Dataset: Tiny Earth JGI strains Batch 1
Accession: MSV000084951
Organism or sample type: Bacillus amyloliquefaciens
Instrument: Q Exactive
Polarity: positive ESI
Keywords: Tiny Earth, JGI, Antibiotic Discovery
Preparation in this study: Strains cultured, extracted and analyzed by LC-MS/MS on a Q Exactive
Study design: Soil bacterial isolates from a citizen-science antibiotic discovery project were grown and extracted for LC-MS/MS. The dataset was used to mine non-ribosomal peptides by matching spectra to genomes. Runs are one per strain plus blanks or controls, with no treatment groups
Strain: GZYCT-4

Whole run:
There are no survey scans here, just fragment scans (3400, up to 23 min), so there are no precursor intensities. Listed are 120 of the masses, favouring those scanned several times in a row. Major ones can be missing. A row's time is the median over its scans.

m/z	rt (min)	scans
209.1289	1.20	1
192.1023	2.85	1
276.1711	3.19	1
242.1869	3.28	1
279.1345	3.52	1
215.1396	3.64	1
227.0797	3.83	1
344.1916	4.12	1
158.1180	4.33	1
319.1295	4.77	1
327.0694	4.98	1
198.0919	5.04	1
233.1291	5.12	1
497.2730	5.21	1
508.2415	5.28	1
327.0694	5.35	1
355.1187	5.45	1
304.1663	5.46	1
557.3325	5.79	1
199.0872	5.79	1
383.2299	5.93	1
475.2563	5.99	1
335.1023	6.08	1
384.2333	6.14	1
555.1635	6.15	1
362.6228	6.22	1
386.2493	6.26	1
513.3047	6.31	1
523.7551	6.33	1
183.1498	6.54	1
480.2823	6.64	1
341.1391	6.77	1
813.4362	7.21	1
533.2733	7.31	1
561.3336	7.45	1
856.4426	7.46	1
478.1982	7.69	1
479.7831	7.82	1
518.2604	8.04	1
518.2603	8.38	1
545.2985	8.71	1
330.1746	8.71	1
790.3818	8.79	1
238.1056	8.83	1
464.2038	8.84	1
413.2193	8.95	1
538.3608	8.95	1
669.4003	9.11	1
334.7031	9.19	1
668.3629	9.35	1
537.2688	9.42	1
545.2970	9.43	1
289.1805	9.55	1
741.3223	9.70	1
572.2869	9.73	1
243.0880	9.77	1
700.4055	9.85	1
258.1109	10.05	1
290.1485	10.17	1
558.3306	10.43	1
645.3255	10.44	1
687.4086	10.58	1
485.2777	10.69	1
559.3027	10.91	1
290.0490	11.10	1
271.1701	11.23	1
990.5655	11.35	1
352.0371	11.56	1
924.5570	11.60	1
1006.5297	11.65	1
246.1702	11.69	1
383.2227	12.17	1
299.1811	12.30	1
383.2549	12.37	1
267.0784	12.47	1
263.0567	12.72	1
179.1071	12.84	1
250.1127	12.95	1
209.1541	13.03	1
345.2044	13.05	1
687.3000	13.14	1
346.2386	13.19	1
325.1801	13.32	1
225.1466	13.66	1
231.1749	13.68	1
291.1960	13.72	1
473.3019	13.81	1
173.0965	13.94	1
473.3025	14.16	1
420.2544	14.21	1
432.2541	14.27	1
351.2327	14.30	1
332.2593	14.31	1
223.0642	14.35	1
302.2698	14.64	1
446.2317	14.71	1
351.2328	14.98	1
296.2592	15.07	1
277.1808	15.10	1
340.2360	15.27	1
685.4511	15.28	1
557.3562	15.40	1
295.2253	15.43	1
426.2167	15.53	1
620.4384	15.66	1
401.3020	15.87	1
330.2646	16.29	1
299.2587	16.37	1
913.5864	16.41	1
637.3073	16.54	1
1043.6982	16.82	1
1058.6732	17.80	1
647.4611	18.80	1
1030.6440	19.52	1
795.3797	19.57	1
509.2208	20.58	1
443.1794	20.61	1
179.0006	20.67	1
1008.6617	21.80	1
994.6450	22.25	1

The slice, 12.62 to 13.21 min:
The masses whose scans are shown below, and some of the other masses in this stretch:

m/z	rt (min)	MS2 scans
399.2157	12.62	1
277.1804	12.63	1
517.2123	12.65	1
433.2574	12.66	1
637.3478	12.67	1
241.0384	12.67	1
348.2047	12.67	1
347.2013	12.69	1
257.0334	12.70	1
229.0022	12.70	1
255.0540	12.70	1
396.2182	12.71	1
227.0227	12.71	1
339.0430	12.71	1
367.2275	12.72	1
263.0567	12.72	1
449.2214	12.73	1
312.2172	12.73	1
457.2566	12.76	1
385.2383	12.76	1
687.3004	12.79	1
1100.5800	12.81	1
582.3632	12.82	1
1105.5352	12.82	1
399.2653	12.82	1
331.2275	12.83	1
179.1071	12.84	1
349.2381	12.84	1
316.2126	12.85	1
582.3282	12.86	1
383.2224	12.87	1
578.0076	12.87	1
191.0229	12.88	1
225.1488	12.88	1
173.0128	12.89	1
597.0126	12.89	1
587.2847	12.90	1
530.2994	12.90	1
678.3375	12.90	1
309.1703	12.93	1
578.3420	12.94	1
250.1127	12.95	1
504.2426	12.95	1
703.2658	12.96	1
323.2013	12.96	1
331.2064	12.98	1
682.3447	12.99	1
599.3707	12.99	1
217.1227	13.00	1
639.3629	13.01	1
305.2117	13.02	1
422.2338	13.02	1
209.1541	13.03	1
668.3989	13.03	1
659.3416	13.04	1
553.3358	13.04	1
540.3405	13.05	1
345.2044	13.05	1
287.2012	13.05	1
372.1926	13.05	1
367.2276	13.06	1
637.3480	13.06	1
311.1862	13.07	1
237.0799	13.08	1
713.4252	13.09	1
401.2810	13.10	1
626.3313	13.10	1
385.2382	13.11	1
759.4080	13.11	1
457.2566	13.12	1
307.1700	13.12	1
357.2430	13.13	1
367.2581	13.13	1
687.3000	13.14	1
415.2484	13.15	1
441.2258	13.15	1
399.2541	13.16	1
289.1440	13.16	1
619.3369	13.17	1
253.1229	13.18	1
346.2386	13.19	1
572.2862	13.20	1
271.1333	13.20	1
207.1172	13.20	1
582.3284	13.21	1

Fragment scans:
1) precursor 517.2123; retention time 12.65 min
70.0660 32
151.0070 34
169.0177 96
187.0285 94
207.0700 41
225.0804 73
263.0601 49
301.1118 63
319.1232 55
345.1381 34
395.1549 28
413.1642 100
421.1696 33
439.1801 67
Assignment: Formula: undetermined. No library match.

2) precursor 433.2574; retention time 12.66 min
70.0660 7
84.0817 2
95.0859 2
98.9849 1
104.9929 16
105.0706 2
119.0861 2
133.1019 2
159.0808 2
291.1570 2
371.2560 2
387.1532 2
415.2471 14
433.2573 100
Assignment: Precursor loses H2O to 415.2471. By mass alone: 159.0808 C11H11O+, 133.1019 C10H13+, 119.0861 C9H11+, 105.0706 C8H9+, 95.0859 C7H11+. Formula: undetermined. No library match.

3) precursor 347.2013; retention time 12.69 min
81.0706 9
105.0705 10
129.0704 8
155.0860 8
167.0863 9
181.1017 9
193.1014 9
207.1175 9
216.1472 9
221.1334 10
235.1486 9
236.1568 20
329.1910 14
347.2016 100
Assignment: Composition C24H27O2+; not identified further. (p = 0.98).
Annotated peaks: 81.0706 C6H9+; 105.0705 C8H9+; 129.0704 C10H9+; 155.0860 C12H11+; 167.0863 C13H11+; 181.1017 C14H13+; 193.1014 C15H13+; 207.1175 C16H15+; 221.1334 C17H17+; 235.1486 C18H19+; 236.1568 C18H20+•; 329.1910 C24H25O+; 347.2016 precursor

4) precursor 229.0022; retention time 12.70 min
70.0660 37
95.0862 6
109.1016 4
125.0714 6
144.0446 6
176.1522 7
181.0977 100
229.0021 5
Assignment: Formula: undetermined. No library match.

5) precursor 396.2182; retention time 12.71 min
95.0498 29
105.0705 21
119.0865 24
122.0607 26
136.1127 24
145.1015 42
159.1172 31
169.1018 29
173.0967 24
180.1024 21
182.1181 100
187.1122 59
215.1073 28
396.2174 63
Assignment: Composition C24H30NO4+; not identified further. (p = 0.99).
Annotated peaks: 95.0498 C6H7O+; 105.0705 C8H9+; 119.0865 C9H11+; 122.0607 C7H8NO+; 136.1127 C9H14N+; 145.1015 C11H13+; 159.1172 C12H15+; 169.1018 C13H13+; 173.0967 C12H13O+; 180.1024 C10H14NO2+; 182.1181 C10H16NO2+; 187.1122 C13H15O+; 215.1073 C14H15O2+; 396.2174 precursor

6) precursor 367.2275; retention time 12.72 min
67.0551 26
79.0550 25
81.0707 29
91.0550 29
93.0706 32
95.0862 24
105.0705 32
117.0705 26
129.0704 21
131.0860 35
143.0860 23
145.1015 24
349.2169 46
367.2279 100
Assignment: Composition C24H31O3+; not identified further. (p = 1.00).
Annotated peaks: 67.0551 C5H7+; 79.0550 C6H7+; 81.0707 C6H9+; 91.0550 C7H7+; 93.0706 C7H9+; 95.0862 C7H11+; 105.0705 C8H9+; 117.0705 C9H9+; 129.0704 C10H9+; 131.0860 C10H11+; 143.0860 C11H11+; 145.1015 C11H13+; 349.2169 C24H29O2+; 367.2279 precursor

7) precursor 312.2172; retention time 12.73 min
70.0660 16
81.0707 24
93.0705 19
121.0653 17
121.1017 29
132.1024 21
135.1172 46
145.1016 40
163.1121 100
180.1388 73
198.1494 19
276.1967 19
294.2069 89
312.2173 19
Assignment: Composition C17H30NO4+; not identified further. (p = 0.99).
Annotated peaks: 70.0660 C4H8N+; 81.0707 C6H9+; 93.0705 C7H9+; 121.0653 C8H9O+; 121.1017 C9H13+; 132.1024 C6H14NO2+; 135.1172 C10H15+; 145.1016 C11H13+; 163.1121 C11H15O+; 180.1388 C11H18NO+; 198.1494 C11H20NO2+; 276.1967 C17H26NO2+; 294.2069 C17H28NO3+; 312.2173 precursor

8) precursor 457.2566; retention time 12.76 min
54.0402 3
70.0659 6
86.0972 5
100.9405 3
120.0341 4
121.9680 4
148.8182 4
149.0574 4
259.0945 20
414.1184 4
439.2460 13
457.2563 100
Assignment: Precursor loses H2O to 439.2460. By mass alone: 86.0972 C5H12N+, 70.0659 C4H8N+. Often a marker: 86.0972 (leucine or isoleucine immonium), 70.0659 (proline immonium); isomers are possible. Formula: undetermined. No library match.

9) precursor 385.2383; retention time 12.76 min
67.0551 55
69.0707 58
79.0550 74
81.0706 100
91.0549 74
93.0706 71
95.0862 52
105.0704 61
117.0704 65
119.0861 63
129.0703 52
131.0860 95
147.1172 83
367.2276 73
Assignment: Composition C24H33O4+; not identified further. (p = 1.00).
Annotated peaks: 67.0551 C5H7+; 69.0707 C5H9+; 79.0550 C6H7+; 81.0706 C6H9+; 91.0549 C7H7+; 93.0706 C7H9+; 95.0862 C7H11+; 105.0704 C8H9+; 117.0704 C9H9+; 119.0861 C9H11+; 129.0703 C10H9+; 131.0860 C10H11+; 147.1172 C11H15+; 367.2276 C24H31O3+

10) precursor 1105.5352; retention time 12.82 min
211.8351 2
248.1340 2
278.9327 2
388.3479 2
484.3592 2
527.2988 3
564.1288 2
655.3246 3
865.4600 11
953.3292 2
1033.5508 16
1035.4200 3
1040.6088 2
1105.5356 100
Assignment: Composition C55H74N10NaO13+; not identified further. Another ion of the same compound would help confirm this. (p = 0.91).
Annotated peaks: 248.1340 C6H19N5NaO4+; 1033.5508 C53H74N10NaO10+; 1105.5356 precursor

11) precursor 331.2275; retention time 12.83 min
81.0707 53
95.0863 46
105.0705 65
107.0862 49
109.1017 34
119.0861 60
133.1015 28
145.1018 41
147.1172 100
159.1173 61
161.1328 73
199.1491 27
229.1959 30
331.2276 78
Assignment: Composition C21H31O3+; not identified further. (p = 0.99).
Annotated peaks: 81.0707 C6H9+; 95.0863 C7H11+; 105.0705 C8H9+; 107.0862 C8H11+; 109.1017 C8H13+; 119.0861 C9H11+; 133.1015 C10H13+; 145.1018 C11H13+; 147.1172 C11H15+; 159.1173 C12H15+; 161.1328 C12H17+; 199.1491 C15H19+; 229.1959 C17H25+; 331.2276 precursor

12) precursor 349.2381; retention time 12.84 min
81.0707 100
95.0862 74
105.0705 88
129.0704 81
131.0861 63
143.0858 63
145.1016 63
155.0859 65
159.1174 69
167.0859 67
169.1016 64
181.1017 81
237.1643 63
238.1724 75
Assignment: Composition C21H33O4+; not identified further. (p = 0.99).
Annotated peaks: 81.0707 C6H9+; 95.0862 C7H11+; 105.0705 C8H9+; 129.0704 C10H9+; 131.0861 C10H11+; 143.0858 C11H11+; 145.1016 C11H13+; 155.0859 C12H11+; 159.1174 C12H15+; 167.0859 C13H11+; 169.1016 C13H13+; 181.1017 C14H13+; 237.1643 C18H21+; 238.1724 C18H22+•

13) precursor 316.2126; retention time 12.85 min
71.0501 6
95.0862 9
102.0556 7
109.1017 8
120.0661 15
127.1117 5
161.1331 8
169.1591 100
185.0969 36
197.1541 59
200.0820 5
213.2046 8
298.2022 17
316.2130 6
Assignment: C16H30NO5+; most likely C16H29NO5 as [M+H]+. No structure assigned. (p = 0.96).
Annotated peaks: 71.0501 C4H7O+; 95.0862 C7H11+; 102.0556 C4H8NO2+; 109.1017 C8H13+; 120.0661 C4H10NO3+; 127.1117 C8H15O+; 161.1331 C12H17+; 169.1591 C11H21O+; 185.0969 C13H13O+; 197.1541 C12H21O2+; 298.2022 C16H28NO4+; 316.2130 precursor

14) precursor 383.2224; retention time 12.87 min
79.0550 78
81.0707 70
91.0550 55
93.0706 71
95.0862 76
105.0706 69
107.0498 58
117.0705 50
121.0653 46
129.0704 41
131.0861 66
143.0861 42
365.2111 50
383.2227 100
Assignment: Level 3: related to the [M+H]+ ion of Bufarenogin, CC12CCC(O)CC1CCC1C2C(=O)C(O)C2(C)C(c3ccc(=O)oc3)CCC12O, with -H2O2 (-34.0055 Da). (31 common, 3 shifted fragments) Formula C24H30O4, [M+H]+. Treat the relationship as a lead only.
Annotated peaks: 79.0550 C6H7+; 81.0707 C6H9+; 91.0550 C7H7+; 93.0706 C7H9+; 95.0862 C7H11+; 105.0706 C8H9+; 107.0498 C7H7O+; 117.0705 C9H9+; 121.0653 C8H9O+; 129.0704 C10H9+; 131.0861 C10H11+; 143.0861 C11H11+; 383.2227 precursor

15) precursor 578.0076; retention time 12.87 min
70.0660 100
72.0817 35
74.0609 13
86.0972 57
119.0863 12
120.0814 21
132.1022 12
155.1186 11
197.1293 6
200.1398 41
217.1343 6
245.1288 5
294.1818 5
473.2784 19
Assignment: By mass alone: 155.1186 C8H15N2O+, 132.1022 C6H14NO2+, 120.0814 C8H10N+, 119.0863 C9H11+, 86.0972 C5H12N+. Often a marker: 120.0814 (phenylalanine immonium), 86.0972 (leucine or isoleucine immonium); isomers are possible. Formula: undetermined. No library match.

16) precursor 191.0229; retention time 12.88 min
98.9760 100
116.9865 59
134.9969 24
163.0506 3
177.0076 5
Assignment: Probably not a sample metabolite as such: calcium adduct ion, CaC5H11O5+. (p = 0.88)

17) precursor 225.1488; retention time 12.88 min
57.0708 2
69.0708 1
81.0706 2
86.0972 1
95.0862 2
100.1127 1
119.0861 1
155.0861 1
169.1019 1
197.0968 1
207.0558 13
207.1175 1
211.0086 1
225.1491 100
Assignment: Best ion formula, uncertain: C13H21O3+.

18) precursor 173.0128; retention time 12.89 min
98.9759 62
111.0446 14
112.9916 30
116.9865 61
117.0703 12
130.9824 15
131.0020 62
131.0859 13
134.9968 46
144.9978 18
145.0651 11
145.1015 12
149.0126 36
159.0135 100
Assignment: Probably not a sample metabolite as such: calcium adduct ion, CaC5H9O4+. (p = 0.53)

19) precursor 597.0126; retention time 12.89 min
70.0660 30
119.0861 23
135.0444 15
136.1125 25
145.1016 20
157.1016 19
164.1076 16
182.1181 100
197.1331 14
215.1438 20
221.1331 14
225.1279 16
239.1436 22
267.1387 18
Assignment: By mass alone: 164.1076 C10H14NO+, 157.1016 C12H13+, 145.1016 C11H13+, 136.1125 C9H14N+, 119.0861 C9H11+. Formula: undetermined. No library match.

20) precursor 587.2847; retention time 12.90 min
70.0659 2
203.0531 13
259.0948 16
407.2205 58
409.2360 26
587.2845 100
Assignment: C30H44NaO10+; most likely C30H44O10 as [M+Na]+. No structure assigned. (p = 0.77).
Possible structures for C30H44O10 [M+Na]+ (probability): Macrolactin R, CC1CCCC=CC=CC(O)CC(O)CC=CC=CC(OC2OC(CO)C(O)C(O)C2O)CC=CC=CC(=O)O1 (0.49); Bamemacrolactin C, CC1CCC(O)C=CC=CCCC(O)CC=CC=CC(OC2OC(CO)C(O)C(O)C2O)CC=CC=CC(=O)O1 (0.08); none of these (0.43)
Annotated peaks: 203.0531 C6H12NaO6+; 259.0948 C13H16NaO4+; 407.2205 C24H32NaO4+; 409.2360 C24H34NaO4+; 587.2845 precursor

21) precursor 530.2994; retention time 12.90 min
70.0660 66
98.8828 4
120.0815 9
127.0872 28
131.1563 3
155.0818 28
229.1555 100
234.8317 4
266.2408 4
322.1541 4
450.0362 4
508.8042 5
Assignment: C27H40N5O6+; most likely C27H39N5O6 as [M+H]+. No structure assigned. (p = 0.96). Class: Polypeptides.
Possible structures for C27H39N5O6 [M+H]+ (probability): CCC(C)C(NC(=O)C1CCCN1C(=O)C(Cc1ccccc1)NC(=O)C1CCCN1C(=O)CN)C(=O)O (0.49); CC(C)CC(NC(=O)C1CCCN1C(=O)C(Cc1ccccc1)NC(=O)C1CCCN1C(=O)CN)C(=O)O (0.21); none of these (0.30)
Annotated peaks: 70.0660 C4H8N+; 120.0815 C8H10N+; 127.0872 C6H11N2O+; 155.0818 C7H11N2O2+; 229.1555 C11H21N2O3+

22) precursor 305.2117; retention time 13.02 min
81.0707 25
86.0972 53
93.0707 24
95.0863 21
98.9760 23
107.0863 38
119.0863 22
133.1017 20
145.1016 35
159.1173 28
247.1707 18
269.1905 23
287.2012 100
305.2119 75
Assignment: Precursor loses H2O to 287.2012, 2 H2O to 269.1905. By mass alone: 159.1173 C12H15+, 145.1016 C11H13+, 133.1017 C10H13+, 119.0863 C9H11+, 107.0863 C8H11+, 95.0863 C7H11+, 93.0707 C7H9+, 86.0972 C5H12N+. Often a marker: 86.0972 (leucine or isoleucine immonium); isomers are possible. Formula: undetermined. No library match.

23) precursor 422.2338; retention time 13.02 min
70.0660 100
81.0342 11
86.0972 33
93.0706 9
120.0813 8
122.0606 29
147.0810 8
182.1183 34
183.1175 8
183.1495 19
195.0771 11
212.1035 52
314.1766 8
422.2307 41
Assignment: Best ion formula, uncertain: C26H32NO4+. A better scan would help confirm this. (p = 0.81).
Annotated peaks: 70.0660 C4H8N+; 81.0342 C5H5O+; 86.0972 C5H12N+; 93.0706 C7H9+; 120.0813 C8H10N+; 122.0606 C7H8NO+; 147.0810 C10H11O+; 182.1183 C10H16NO2+; 183.1175 C14H15+; 314.1766 C19H24NO3+; 422.2307 precursor

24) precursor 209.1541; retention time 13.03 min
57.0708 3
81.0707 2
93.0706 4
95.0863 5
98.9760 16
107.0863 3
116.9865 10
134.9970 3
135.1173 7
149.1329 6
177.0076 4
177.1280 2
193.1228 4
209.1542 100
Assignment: Composition C13H21O2+; not identified further. (p = 1.00).
Annotated peaks: 57.0708 C4H9+; 81.0707 C6H9+; 93.0706 C7H9+; 95.0863 C7H11+; 107.0863 C8H11+; 135.1173 C10H15+; 149.1329 C11H17+; 177.1280 C12H17O+; 193.1228 C12H17O2+; 209.1542 precursor

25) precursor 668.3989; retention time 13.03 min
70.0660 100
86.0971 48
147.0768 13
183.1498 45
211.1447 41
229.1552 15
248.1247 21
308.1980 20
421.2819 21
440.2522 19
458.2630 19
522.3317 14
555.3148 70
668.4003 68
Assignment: Tentatively CCC(C)C(N)C(=O)N1CCCC1C(=O)N1CCCC1C(=O)NC(CC(C)C)C(=O)NC(C(=O)NC(CCC(N)=O)C(=O)O)C(C)O or a related isomer (C31H53N7O9, [M+H]+). (p = 0.52). Class: Polypeptides.
Possible structures for C31H53N7O9 [M+H]+ (probability): CCC(C)C(N)C(=O)N1CCCC1C(=O)N1CCCC1C(=O)NC(CC(C)C)C(=O)NC(C(=O)NC(CCC(N)=O)C(=O)O)C(C)O (0.20); none of these (0.80)
Annotated peaks: 70.0660 C4H8N+; 86.0971 C5H12N+; 147.0768 C5H11N2O3+; 183.1498 C10H19N2O+; 211.1447 C11H19N2O2+; 229.1552 C11H21N2O3+; 248.1247 C9H18N3O5+; 308.1980 C16H26N3O3+; 440.2522 C20H34N5O6+; 458.2630 C20H36N5O7+; 522.3317 C26H44N5O6+; 555.3148 C25H43N6O8+; 668.4003 precursor

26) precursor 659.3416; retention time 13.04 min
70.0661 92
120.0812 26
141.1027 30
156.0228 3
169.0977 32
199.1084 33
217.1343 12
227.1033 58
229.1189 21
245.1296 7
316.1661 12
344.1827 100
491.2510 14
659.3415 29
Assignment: C32H47N6O9+; most likely C32H46N6O9 as [M+H]+. No structure assigned. (p = 0.99).
Possible structures for C32H46N6O9 [M+H]+ (probability): CC(N)C(=O)N1CCCC1C(=O)NC(Cc1ccccc1)C(=O)N1CCCC1C(=O)NC(CCC(=O)O)C(=O)NC(C(=O)O)C(C)C (in silico) (0.24); none of these (0.76)
Annotated peaks: 70.0661 C4H8N+; 120.0812 C8H10N+; 141.1027 C7H13N2O+; 169.0977 C8H13N2O2+; 199.1084 C9H15N2O3+; 217.1343 C13H17N2O+; 227.1033 C10H15N2O4+; 229.1189 C10H17N2O4+; 245.1296 C14H17N2O2+; 316.1661 C17H22N3O3+; 344.1827 C15H26N3O6+; 491.2510 C24H35N4O7+; 659.3415 precursor

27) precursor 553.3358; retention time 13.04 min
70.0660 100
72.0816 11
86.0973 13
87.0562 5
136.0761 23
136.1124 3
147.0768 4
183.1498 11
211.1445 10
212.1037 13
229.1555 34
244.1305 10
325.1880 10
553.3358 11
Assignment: C26H45N6O7+; most likely C26H44N6O7 as [M+H]+. No structure assigned. (p = 0.94).
Annotated peaks: 70.0660 C4H8N+; 72.0816 C4H10N+; 86.0973 C5H12N+; 87.0562 C3H7N2O+; 136.0761 C8H10NO+; 183.1498 C10H19N2O+; 211.1445 C11H19N2O2+; 212.1037 C9H14N3O3+; 229.1555 C11H21N2O3+; 244.1305 C10H18N3O4+; 325.1880 C15H25N4O4+; 553.3358 precursor

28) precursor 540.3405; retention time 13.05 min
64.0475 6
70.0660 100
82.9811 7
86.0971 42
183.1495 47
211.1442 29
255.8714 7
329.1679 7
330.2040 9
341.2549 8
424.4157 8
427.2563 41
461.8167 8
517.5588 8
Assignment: Tentatively CCC(C)C(N)C(=O)N1CCCC1C(=O)N1CCCC1C(=O)NC(CC(C)C)C(=O)NC(C(=O)O)C(C)O or a related isomer (C26H45N5O7, [M+H]+). (p = 0.52). Class: Polypeptides.
Possible structures for C26H45N5O7 [M+H]+ (probability): CCC(C)C(N)C(=O)N1CCCC1C(=O)N1CCCC1C(=O)NC(CC(C)C)C(=O)NC(C(=O)O)C(C)O (0.27); CCC(C)C(N)C(=O)N1CCCC1C(=O)N1CCCC1C(=O)NC(C(=O)NC(C(=O)O)C(C)O)C(C)CC (in silico) (0.03); CC(C)CC(N)C(=O)N1CCCC1C(=O)N1CCCC1C(=O)NC(CC(C)C)C(=O)NC(C(=O)O)C(C)O (in silico) (0.03); none of these (0.67)
Annotated peaks: 70.0660 C4H8N+; 86.0971 C5H12N+; 183.1495 C10H19N2O+; 211.1442 C11H19N2O2+; 330.2040 C15H28N3O5+; 427.2563 C20H35N4O6+

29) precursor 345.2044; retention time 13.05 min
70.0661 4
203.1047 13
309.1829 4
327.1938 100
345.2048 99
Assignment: Precursor loses H2O to 327.1938. Formula candidates: C19H30NaO4+, score 0.34. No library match.

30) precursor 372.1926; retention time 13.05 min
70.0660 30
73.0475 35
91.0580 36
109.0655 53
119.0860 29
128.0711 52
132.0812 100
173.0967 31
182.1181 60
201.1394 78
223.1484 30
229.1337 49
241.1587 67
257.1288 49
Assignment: Best ion formula, uncertain: C20H26N3O4+. (p = 0.59).
Annotated peaks: 70.0660 C4H8N+; 109.0655 C7H9O+; 119.0860 C9H11+; 128.0711 C6H10NO2+; 132.0812 C9H10N+; 173.0967 C12H13O+; 182.1181 C10H16NO2+; 201.1394 C13H17N2+; 223.1484 C17H19+; 229.1337 C14H17N2O+; 257.1288 C15H17N2O2+

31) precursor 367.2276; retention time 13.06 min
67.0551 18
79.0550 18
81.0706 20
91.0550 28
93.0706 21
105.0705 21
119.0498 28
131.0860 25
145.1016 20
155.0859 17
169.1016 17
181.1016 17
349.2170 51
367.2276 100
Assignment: Composition C24H31O3+; not identified further. (p = 1.00).
Annotated peaks: 67.0551 C5H7+; 79.0550 C6H7+; 81.0706 C6H9+; 91.0550 C7H7+; 93.0706 C7H9+; 105.0705 C8H9+; 119.0498 C8H7O+; 131.0860 C10H11+; 145.1016 C11H13+; 155.0859 C12H11+; 169.1016 C13H13+; 181.1016 C14H13+; 349.2170 C24H29O2+; 367.2276 precursor

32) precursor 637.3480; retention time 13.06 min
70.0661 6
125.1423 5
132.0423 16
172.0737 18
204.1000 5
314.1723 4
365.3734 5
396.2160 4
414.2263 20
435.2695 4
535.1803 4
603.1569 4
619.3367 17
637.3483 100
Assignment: Best ion formula, uncertain: C34H50N2NaO8+. (p = 0.57).
Annotated peaks: 70.0661 C4H8N+; 132.0423 C6H7NNaO+; 172.0737 C9H11NNaO+; 204.1000 C10H15NNaO2+; 396.2160 C22H31NNaO4+; 414.2263 C22H33NNaO5+; 619.3367 C34H48N2NaO7+; 637.3483 precursor

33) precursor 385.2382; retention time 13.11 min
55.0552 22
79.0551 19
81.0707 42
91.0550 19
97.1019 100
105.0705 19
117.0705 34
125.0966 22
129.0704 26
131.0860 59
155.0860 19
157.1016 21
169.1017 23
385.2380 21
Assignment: Composition C24H33O4+; not identified further. (p = 1.00).
Annotated peaks: 55.0552 C4H7+; 79.0551 C6H7+; 81.0707 C6H9+; 91.0550 C7H7+; 97.1019 C7H13+; 105.0705 C8H9+; 117.0705 C9H9+; 125.0966 C8H13O+; 129.0704 C10H9+; 131.0860 C10H11+; 155.0860 C12H11+; 157.1016 C12H13+; 169.1017 C13H13+; 385.2380 precursor

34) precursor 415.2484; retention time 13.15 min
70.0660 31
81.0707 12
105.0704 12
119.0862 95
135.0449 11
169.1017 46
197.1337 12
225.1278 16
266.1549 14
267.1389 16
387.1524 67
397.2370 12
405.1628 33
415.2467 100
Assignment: By mass alone: 169.1017 C13H13+, 119.0862 C9H11+, 105.0704 C8H9+, 81.0707 C6H9+. Formula: undetermined. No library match.

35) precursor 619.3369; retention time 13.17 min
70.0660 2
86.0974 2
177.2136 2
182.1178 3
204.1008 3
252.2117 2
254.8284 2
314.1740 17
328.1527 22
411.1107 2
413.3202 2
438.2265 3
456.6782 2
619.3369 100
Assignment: Formula candidates: C34H48N2NaO7+, score 0.17. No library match.

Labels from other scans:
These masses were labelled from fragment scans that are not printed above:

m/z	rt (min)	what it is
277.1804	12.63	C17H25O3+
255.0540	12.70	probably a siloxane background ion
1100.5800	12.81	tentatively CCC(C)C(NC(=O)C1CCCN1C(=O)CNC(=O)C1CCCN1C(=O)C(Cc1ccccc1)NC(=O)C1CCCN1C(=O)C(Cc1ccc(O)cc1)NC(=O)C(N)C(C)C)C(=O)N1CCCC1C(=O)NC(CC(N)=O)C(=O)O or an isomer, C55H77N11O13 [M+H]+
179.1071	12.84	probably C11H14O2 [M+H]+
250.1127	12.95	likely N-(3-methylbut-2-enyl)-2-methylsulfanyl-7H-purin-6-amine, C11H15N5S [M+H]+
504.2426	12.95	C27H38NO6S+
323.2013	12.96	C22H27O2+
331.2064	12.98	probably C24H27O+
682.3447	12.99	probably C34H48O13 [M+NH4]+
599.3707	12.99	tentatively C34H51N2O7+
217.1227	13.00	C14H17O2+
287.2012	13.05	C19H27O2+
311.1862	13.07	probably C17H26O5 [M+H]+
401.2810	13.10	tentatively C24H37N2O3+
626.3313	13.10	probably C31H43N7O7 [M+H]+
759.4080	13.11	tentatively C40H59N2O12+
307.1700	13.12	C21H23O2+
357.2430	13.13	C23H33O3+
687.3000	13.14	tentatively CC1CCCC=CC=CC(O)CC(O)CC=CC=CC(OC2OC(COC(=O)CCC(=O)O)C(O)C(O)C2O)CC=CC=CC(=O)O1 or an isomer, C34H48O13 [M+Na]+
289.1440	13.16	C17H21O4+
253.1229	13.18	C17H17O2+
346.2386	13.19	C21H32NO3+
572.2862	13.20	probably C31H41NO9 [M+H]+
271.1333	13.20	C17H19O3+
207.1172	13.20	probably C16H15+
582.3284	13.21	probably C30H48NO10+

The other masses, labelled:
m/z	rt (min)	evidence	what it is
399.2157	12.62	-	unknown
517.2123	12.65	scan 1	unknown
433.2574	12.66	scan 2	unknown
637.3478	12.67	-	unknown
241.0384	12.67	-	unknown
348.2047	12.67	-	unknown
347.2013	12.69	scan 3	C24H27O2+
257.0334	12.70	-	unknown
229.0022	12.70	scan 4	unknown
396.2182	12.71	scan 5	C24H30NO4+
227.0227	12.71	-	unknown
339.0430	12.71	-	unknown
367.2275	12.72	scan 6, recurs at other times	C24H31O3+ (perhaps background, or a peak's tail)
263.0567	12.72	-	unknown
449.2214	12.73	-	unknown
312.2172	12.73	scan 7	C17H30NO4+
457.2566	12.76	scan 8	unknown
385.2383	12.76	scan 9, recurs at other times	C24H33O4+ (perhaps background, or a peak's tail)
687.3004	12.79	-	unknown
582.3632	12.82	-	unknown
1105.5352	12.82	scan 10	probably C55H74N10NaO13+
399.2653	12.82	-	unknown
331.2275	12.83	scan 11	C21H31O3+
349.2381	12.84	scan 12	C21H33O4+
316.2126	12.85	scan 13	probably C16H29NO5 [M+H]+
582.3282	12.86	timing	probably [M+NH4]+ of the molecule that gives 587.2847 (C30H44O10)
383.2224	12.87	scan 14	probably C24H30O4 [M+H]+
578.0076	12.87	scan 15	unknown
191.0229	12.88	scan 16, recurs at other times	probably a calcium adduct ion (perhaps background, or a peak's tail)
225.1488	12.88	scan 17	tentatively C13H21O3+
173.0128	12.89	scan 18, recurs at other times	probably a calcium adduct ion (perhaps background, or a peak's tail)
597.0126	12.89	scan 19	unknown
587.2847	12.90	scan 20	probably C30H44O10 [M+Na]+
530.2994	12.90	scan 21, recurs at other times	probably C27H39N5O6 [M+H]+ (perhaps background, or a peak's tail)
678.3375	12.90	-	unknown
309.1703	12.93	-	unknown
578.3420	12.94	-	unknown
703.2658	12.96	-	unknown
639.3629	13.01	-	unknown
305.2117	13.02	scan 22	unknown
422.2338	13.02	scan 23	tentatively C26H32NO4+
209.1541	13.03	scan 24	C13H21O2+
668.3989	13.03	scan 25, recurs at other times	tentatively CCC(C)C(N)C(=O)N1CCCC1C(=O)N1CCCC1C(=O)NC(CC(C)C)C(=O)NC(C(=O)NC(CCC(N)=O)C(=O)O)C(C)O or an isomer, C31H53N7O9 [M+H]+ (perhaps background, or a peak's tail)
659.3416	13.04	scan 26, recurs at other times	probably C32H46N6O9 [M+H]+ (perhaps background, or a peak's tail)
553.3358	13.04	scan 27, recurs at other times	probably C26H44N6O7 [M+H]+ (perhaps background, or a peak's tail)
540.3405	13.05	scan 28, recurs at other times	tentatively CCC(C)C(N)C(=O)N1CCCC1C(=O)N1CCCC1C(=O)NC(CC(C)C)C(=O)NC(C(=O)O)C(C)O or an isomer, C26H45N5O7 [M+H]+ (perhaps background, or a peak's tail)
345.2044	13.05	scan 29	unknown
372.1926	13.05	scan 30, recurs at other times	tentatively C20H26N3O4+ (perhaps background, or a peak's tail)
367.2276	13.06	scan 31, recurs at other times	C24H31O3+ (perhaps background, or a peak's tail)
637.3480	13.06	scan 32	tentatively C34H50N2NaO8+
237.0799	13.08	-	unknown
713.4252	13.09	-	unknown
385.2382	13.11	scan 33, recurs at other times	C24H33O4+ (perhaps background, or a peak's tail)
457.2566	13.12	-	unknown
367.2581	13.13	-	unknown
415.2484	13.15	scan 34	unknown
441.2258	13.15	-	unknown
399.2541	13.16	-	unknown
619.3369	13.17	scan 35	unknown

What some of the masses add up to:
- At 12.90 min, 2 masses probably come from one molecule, C30H44O10: 587.2847 [M+Na]+ and 582.3282 [M+NH4]+.